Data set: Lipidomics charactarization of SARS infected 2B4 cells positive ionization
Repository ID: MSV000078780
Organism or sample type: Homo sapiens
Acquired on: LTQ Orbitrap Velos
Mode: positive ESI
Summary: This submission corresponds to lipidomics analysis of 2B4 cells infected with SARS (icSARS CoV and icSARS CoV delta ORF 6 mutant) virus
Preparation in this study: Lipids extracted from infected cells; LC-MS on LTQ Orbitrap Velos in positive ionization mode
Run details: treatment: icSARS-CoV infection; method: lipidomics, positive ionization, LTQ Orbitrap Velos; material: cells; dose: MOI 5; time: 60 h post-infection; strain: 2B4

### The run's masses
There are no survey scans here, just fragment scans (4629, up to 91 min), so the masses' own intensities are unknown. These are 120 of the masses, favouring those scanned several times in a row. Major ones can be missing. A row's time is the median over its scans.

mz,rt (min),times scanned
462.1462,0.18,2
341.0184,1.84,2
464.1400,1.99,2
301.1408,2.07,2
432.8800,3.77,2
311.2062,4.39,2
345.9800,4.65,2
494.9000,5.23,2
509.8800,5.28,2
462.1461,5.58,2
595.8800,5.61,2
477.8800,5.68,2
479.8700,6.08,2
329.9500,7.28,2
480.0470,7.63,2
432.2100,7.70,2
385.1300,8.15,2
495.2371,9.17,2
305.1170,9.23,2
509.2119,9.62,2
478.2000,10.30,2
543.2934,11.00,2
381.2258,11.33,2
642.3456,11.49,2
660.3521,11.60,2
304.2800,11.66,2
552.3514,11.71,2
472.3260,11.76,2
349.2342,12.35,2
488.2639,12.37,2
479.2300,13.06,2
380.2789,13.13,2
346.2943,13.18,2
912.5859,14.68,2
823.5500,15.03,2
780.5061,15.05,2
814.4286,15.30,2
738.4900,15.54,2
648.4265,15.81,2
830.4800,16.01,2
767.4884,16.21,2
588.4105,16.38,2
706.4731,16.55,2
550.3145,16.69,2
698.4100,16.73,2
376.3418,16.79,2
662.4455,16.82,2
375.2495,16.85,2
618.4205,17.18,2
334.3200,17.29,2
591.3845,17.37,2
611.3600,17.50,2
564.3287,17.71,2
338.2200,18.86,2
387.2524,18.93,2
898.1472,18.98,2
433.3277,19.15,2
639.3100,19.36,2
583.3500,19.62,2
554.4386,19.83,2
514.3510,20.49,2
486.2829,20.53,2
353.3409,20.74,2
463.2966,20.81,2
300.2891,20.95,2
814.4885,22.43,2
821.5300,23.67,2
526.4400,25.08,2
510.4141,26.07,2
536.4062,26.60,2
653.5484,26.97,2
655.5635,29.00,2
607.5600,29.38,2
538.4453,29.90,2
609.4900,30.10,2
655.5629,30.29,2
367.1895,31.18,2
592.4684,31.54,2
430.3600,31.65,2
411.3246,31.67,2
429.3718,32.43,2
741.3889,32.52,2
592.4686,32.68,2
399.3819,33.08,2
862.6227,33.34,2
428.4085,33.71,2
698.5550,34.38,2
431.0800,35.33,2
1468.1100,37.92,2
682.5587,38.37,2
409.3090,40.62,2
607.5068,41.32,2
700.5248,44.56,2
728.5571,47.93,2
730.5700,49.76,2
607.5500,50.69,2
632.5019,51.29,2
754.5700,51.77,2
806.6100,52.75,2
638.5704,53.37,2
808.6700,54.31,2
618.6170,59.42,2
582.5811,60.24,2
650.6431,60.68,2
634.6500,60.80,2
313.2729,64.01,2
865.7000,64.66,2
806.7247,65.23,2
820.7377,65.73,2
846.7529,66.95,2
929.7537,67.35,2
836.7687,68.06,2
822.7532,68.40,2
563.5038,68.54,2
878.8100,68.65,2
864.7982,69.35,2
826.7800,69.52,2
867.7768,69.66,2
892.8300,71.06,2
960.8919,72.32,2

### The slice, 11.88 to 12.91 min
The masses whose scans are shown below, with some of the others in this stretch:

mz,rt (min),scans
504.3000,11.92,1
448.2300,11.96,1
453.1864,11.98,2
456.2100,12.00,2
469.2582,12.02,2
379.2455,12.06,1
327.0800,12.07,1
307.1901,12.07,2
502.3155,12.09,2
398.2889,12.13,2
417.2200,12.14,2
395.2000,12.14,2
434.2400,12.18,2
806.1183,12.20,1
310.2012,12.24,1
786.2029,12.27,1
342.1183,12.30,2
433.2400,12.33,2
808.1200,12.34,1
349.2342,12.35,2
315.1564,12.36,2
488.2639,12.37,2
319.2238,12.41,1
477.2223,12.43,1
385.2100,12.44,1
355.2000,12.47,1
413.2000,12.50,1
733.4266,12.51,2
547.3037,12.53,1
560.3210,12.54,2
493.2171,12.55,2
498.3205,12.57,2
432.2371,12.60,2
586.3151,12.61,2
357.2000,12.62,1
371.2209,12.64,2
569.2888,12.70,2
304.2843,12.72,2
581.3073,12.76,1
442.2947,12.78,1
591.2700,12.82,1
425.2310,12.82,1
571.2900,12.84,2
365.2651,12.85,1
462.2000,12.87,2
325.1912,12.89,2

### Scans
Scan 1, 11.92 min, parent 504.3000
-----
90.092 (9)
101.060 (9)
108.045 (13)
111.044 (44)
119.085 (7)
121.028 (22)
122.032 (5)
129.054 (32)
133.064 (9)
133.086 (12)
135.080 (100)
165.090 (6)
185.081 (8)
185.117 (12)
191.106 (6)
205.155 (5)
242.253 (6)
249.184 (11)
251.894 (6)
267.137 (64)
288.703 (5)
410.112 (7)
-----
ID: Low-mass fragments fit 135.080 C9H11O+, 133.086 C6H13O3+, 129.054 C6H9O3+, 119.085 C9H11+, 111.044 C6H7O2+, 108.045 C6H6NO+, 101.060 C5H9O2+, 90.092 C4H12NO+. Candidate ion formulas, none certain: C21H46NO12+, score 0.41.

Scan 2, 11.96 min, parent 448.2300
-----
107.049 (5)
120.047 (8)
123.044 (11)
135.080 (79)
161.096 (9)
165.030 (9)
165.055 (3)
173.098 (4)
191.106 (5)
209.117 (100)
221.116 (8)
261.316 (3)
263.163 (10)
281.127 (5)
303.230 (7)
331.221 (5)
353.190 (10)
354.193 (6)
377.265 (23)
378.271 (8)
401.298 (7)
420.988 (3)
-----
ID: Low-mass fragments fit 135.080 C9H11O+, 123.044 C7H7O2+.

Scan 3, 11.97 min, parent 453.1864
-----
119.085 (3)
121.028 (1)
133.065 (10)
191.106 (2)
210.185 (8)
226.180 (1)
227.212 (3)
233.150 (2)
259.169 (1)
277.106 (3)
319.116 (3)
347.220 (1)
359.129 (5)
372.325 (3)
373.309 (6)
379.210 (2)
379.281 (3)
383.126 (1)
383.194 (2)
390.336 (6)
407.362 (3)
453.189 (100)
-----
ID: Low-mass fragments fit 119.085 C9H11+.

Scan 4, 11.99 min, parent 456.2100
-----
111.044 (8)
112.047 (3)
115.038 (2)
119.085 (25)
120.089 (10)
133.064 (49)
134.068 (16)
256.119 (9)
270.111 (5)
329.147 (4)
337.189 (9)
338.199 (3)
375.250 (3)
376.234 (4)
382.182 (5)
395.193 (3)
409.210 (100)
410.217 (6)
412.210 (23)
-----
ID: Low-mass fragments fit 119.085 C9H11+, 111.044 C6H7O2+.

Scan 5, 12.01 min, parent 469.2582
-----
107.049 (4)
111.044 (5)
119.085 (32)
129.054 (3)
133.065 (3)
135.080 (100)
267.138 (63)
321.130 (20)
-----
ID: Tentative composition C28H37O6+. A better scan would help confirm this. Confidence 0.76.
Fragment ions:
- m/z 267.138 C18H19O2+
- m/z 135.080 C9H11O+
- m/z 119.085 C9H11+
- m/z 111.044 C6H7O2+
- m/z 107.049 C7H7O+

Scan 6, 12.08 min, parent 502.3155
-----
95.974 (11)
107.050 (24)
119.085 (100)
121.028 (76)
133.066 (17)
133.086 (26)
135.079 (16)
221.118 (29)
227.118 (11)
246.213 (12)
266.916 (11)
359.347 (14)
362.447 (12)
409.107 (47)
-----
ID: Tentative composition C29H44NO6+. A better scan would help confirm this. Confidence 0.69.
Fragment ions:
- m/z 135.079 C9H11O+
- m/z 121.028 C7H5O2+
- m/z 119.085 C9H11+
- m/z 107.050 C7H7O+

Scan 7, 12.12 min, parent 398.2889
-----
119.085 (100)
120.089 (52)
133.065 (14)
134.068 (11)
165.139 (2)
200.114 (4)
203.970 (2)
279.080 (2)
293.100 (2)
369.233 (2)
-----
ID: Tentative composition C22H40NO5+. A better scan would help confirm this. Confidence 0.83.
Fragment ions:
- m/z 133.065 C9H9O+
- m/z 119.085 C9H11+

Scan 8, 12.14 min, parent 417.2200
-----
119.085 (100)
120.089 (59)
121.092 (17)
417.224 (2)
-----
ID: Low-mass fragments fit 119.085 C9H11+. Candidate ion formulas, none certain: C23H33N2O3S+, score 0.40.

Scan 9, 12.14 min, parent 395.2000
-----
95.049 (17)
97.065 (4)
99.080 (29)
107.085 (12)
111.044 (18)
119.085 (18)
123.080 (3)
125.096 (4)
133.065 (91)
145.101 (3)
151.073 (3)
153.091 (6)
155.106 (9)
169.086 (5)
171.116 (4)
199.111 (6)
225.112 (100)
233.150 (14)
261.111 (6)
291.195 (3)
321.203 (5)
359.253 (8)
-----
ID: Low-mass fragments fit 155.106 C9H15O2+, 119.085 C9H11+, 111.044 C6H7O2+, 107.085 C8H11+, 99.080 C6H11O+, 95.049 C6H7O+. Candidate ion formulas, none certain: C20H31N2O4S+, score 0.14.

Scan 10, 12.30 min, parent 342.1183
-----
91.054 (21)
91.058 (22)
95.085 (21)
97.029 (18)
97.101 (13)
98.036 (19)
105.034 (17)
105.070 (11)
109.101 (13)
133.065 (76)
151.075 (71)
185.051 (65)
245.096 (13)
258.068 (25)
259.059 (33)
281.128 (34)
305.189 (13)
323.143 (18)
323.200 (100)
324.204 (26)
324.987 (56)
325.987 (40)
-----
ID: Low-mass fragments fit 109.101 C8H13+, 105.070 C8H9+, 97.101 C7H13+, 97.029 C5H5O2+, 95.085 C7H11+, 91.054 C7H7+.

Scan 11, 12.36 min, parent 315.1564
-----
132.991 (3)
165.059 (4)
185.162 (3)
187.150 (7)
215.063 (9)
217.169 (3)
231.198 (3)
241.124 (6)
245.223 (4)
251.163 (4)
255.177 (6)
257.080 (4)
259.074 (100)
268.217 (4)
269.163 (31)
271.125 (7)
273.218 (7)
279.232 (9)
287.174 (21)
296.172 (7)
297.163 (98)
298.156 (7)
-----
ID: Tentative composition C17H24NaO4+. Another ion of the same compound would help confirm this. Some main peaks are unassigned, so the spectrum may be mixed.

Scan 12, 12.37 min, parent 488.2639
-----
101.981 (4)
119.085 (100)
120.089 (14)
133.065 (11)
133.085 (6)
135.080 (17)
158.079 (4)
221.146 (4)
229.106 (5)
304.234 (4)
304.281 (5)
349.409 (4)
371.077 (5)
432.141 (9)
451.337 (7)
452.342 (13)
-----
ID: Tentative composition C27H38NO7+. A better scan would help confirm this. Confidence 0.72.
Fragment ions:
- m/z 229.106 C11H17O5+
- m/z 135.080 C9H11O+
- m/z 133.065 C9H9O+
- m/z 119.085 C9H11+

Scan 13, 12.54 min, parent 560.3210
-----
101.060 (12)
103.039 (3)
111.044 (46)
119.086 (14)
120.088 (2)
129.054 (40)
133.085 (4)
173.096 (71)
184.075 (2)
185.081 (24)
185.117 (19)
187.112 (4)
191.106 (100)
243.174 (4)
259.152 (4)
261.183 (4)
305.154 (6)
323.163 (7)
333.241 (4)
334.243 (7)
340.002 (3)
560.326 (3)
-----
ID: C31H46NO8+; most likely C31H42O8 as [M+NH4]+. No structure assigned. Confidence 0.72. Likely class: Benzene and substituted derivatives.
Fragment ions:
- m/z 560.326 precursor
- m/z 333.241 C21H33O3+
- m/z 323.163 C21H23O3+
- m/z 305.154 C21H21O2+
- m/z 243.174 C17H23O+
- m/z 191.106 C12H15O2+
- m/z 187.112 C13H15O+
- m/z 185.117 C10H17O3+
- m/z 185.081 C9H13O4+
- m/z 173.096 C12H13O+
- m/z 129.054 C6H9O3+
- m/z 119.086 C9H11+
- m/z 111.044 C6H7O2+
- m/z 101.060 C5H9O2+

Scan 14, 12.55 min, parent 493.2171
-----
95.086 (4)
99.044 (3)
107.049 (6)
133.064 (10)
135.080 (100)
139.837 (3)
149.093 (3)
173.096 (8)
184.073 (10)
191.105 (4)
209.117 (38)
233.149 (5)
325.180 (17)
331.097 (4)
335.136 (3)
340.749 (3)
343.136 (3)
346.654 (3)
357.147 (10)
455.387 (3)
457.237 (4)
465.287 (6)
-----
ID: Low-mass fragments fit 135.080 C9H11O+, 107.049 C7H7O+.

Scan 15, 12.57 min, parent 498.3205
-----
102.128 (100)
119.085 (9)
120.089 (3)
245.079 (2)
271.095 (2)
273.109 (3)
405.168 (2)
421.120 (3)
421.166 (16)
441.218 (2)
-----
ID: Low-mass fragments fit 119.085 C9H11+, 102.128 C6H16N+.

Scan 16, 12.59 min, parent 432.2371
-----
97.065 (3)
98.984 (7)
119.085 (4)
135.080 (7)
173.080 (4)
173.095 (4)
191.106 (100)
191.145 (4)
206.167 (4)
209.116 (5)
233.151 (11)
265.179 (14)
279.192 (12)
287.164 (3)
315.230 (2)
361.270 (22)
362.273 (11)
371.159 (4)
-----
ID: [M+NH4]+ of C24H30O6; a weak lead is CC(C)(c1ccc(OCC(O)COCC2CO2)cc1)c1ccc(OCC2CO2)cc1 or something close to it. Confidence 0.51. Likely class: Benzene and substituted derivatives.
Ranked candidates for C24H30O6 [M+NH4]+:
- CC(C)(c1ccc(OCC(O)COCC2CO2)cc1)c1ccc(OCC2CO2)cc1 (0.14)
- none of these (0.86)
Fragment ions:
- m/z 265.179 C16H25O3+
- m/z 209.116 C12H17O3+
- m/z 191.106 C12H15O2+
- m/z 173.095 C12H13O+
- m/z 135.080 C9H11O+

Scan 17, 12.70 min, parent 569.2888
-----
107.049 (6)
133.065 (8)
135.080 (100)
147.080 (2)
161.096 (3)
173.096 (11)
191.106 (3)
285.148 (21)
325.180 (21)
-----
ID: [M+H]+ of C36H40O6; a weak lead is CC(C)(c1ccc(O)cc1)c1ccc(OCC(O)COc2ccc(C(C)(C)c3ccc(OCC4CO4)cc3)cc2)cc1 or something close to it. Confidence 0.51. Likely class: Benzene and substituted derivatives.
Fragment ions:
- m/z 325.180 C21H25O3+
- m/z 285.148 C18H21O3+
- m/z 173.096 C12H13O+
- m/z 135.080 C9H11O+
- m/z 133.065 C9H9O+
- m/z 107.049 C7H7O+

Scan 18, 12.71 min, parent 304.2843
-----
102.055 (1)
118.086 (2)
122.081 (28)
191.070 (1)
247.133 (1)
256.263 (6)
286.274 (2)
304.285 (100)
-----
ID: [M+H]+ of C17H37NO3; a weak lead is N,N-bis(2-hydroxyethyl)tridecan-1-amine oxide, CCCCCCCCCCCCC[N+]([O-])(CCO)CCO or something close to it. Confidence 0.69. Likely class: Organonitrogen compounds.
Fragment ions:
- m/z 304.285 precursor
- m/z 286.274 C17H36NO2+
- m/z 256.263 C16H34NO+
- m/z 122.081 C4H12NO3+
- m/z 118.086 C5H12NO2+

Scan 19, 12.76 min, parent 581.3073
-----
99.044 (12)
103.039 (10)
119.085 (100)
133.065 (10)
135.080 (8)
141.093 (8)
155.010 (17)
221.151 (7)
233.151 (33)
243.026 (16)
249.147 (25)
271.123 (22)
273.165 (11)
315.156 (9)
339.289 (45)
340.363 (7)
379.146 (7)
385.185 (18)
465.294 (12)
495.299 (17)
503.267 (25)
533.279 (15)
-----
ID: Low-mass fragments fit 135.080 C9H11O+, 119.085 C9H11+, 103.039 C4H7O3+, 99.044 C5H7O2+.

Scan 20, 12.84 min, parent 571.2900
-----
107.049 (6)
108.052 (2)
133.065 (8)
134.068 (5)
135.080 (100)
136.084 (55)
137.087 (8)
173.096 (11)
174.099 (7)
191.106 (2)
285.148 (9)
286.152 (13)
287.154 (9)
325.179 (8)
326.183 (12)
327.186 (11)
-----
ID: Low-mass fragments fit 135.080 C9H11O+, 107.049 C7H7O+.

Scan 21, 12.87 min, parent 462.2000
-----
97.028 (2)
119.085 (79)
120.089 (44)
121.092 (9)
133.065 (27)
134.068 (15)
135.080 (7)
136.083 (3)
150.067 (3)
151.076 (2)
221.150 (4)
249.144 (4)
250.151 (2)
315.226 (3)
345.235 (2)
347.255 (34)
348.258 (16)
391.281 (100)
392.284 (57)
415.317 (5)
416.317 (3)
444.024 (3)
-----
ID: Tentative composition C26H28N3O5+. A better scan would help confirm this.

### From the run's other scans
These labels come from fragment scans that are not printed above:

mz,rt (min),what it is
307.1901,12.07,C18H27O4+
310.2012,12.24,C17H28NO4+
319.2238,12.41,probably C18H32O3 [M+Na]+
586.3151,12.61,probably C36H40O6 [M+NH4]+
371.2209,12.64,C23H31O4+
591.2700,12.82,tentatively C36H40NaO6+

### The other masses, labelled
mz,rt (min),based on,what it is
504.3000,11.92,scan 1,not assigned
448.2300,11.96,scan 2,not assigned
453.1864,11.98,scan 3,not assigned
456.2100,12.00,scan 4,not assigned
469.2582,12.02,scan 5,tentatively C28H37O6+
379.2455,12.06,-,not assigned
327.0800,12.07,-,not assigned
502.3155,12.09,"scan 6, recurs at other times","tentatively C29H44NO6+ (perhaps background, or a peak's tail)"
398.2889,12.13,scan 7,tentatively C22H40NO5+
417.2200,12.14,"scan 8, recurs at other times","not assigned (perhaps background, or a peak's tail)"
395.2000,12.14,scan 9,not assigned
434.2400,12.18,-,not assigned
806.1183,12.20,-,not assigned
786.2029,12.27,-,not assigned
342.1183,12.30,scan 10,not assigned
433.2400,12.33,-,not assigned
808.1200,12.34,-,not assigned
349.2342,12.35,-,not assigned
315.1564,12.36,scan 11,tentatively C17H24NaO4+ (the spectrum may be mixed)
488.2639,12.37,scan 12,tentatively C27H38NO7+
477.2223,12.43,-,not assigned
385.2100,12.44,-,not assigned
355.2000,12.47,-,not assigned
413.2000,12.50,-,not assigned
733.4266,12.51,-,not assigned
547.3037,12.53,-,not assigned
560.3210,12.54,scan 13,probably C31H42O8 [M+NH4]+
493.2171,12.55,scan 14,not assigned
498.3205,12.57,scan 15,not assigned
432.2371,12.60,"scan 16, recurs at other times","tentatively CC(C)(c1ccc(OCC(O)COCC2CO2)cc1)c1ccc(OCC2CO2)cc1 or an isomer, C24H30O6 [M+NH4]+ (perhaps background, or a peak's tail)"
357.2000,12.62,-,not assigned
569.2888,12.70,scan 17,"tentatively CC(C)(c1ccc(O)cc1)c1ccc(OCC(O)COc2ccc(C(C)(C)c3ccc(OCC4CO4)cc3)cc2)cc1 or an isomer, C36H40O6 [M+H]+, usually a lab contaminant"
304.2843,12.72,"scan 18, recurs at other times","tentatively N,N-bis(2-hydroxyethyl)tridecan-1-amine oxide or an isomer, C17H37NO3 [M+H]+, usually a lab contaminant (perhaps background, or a peak's tail)"
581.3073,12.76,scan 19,not assigned
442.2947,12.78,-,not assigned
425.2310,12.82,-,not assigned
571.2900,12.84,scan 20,not assigned
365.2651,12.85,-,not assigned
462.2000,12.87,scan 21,tentatively C26H28N3O5+
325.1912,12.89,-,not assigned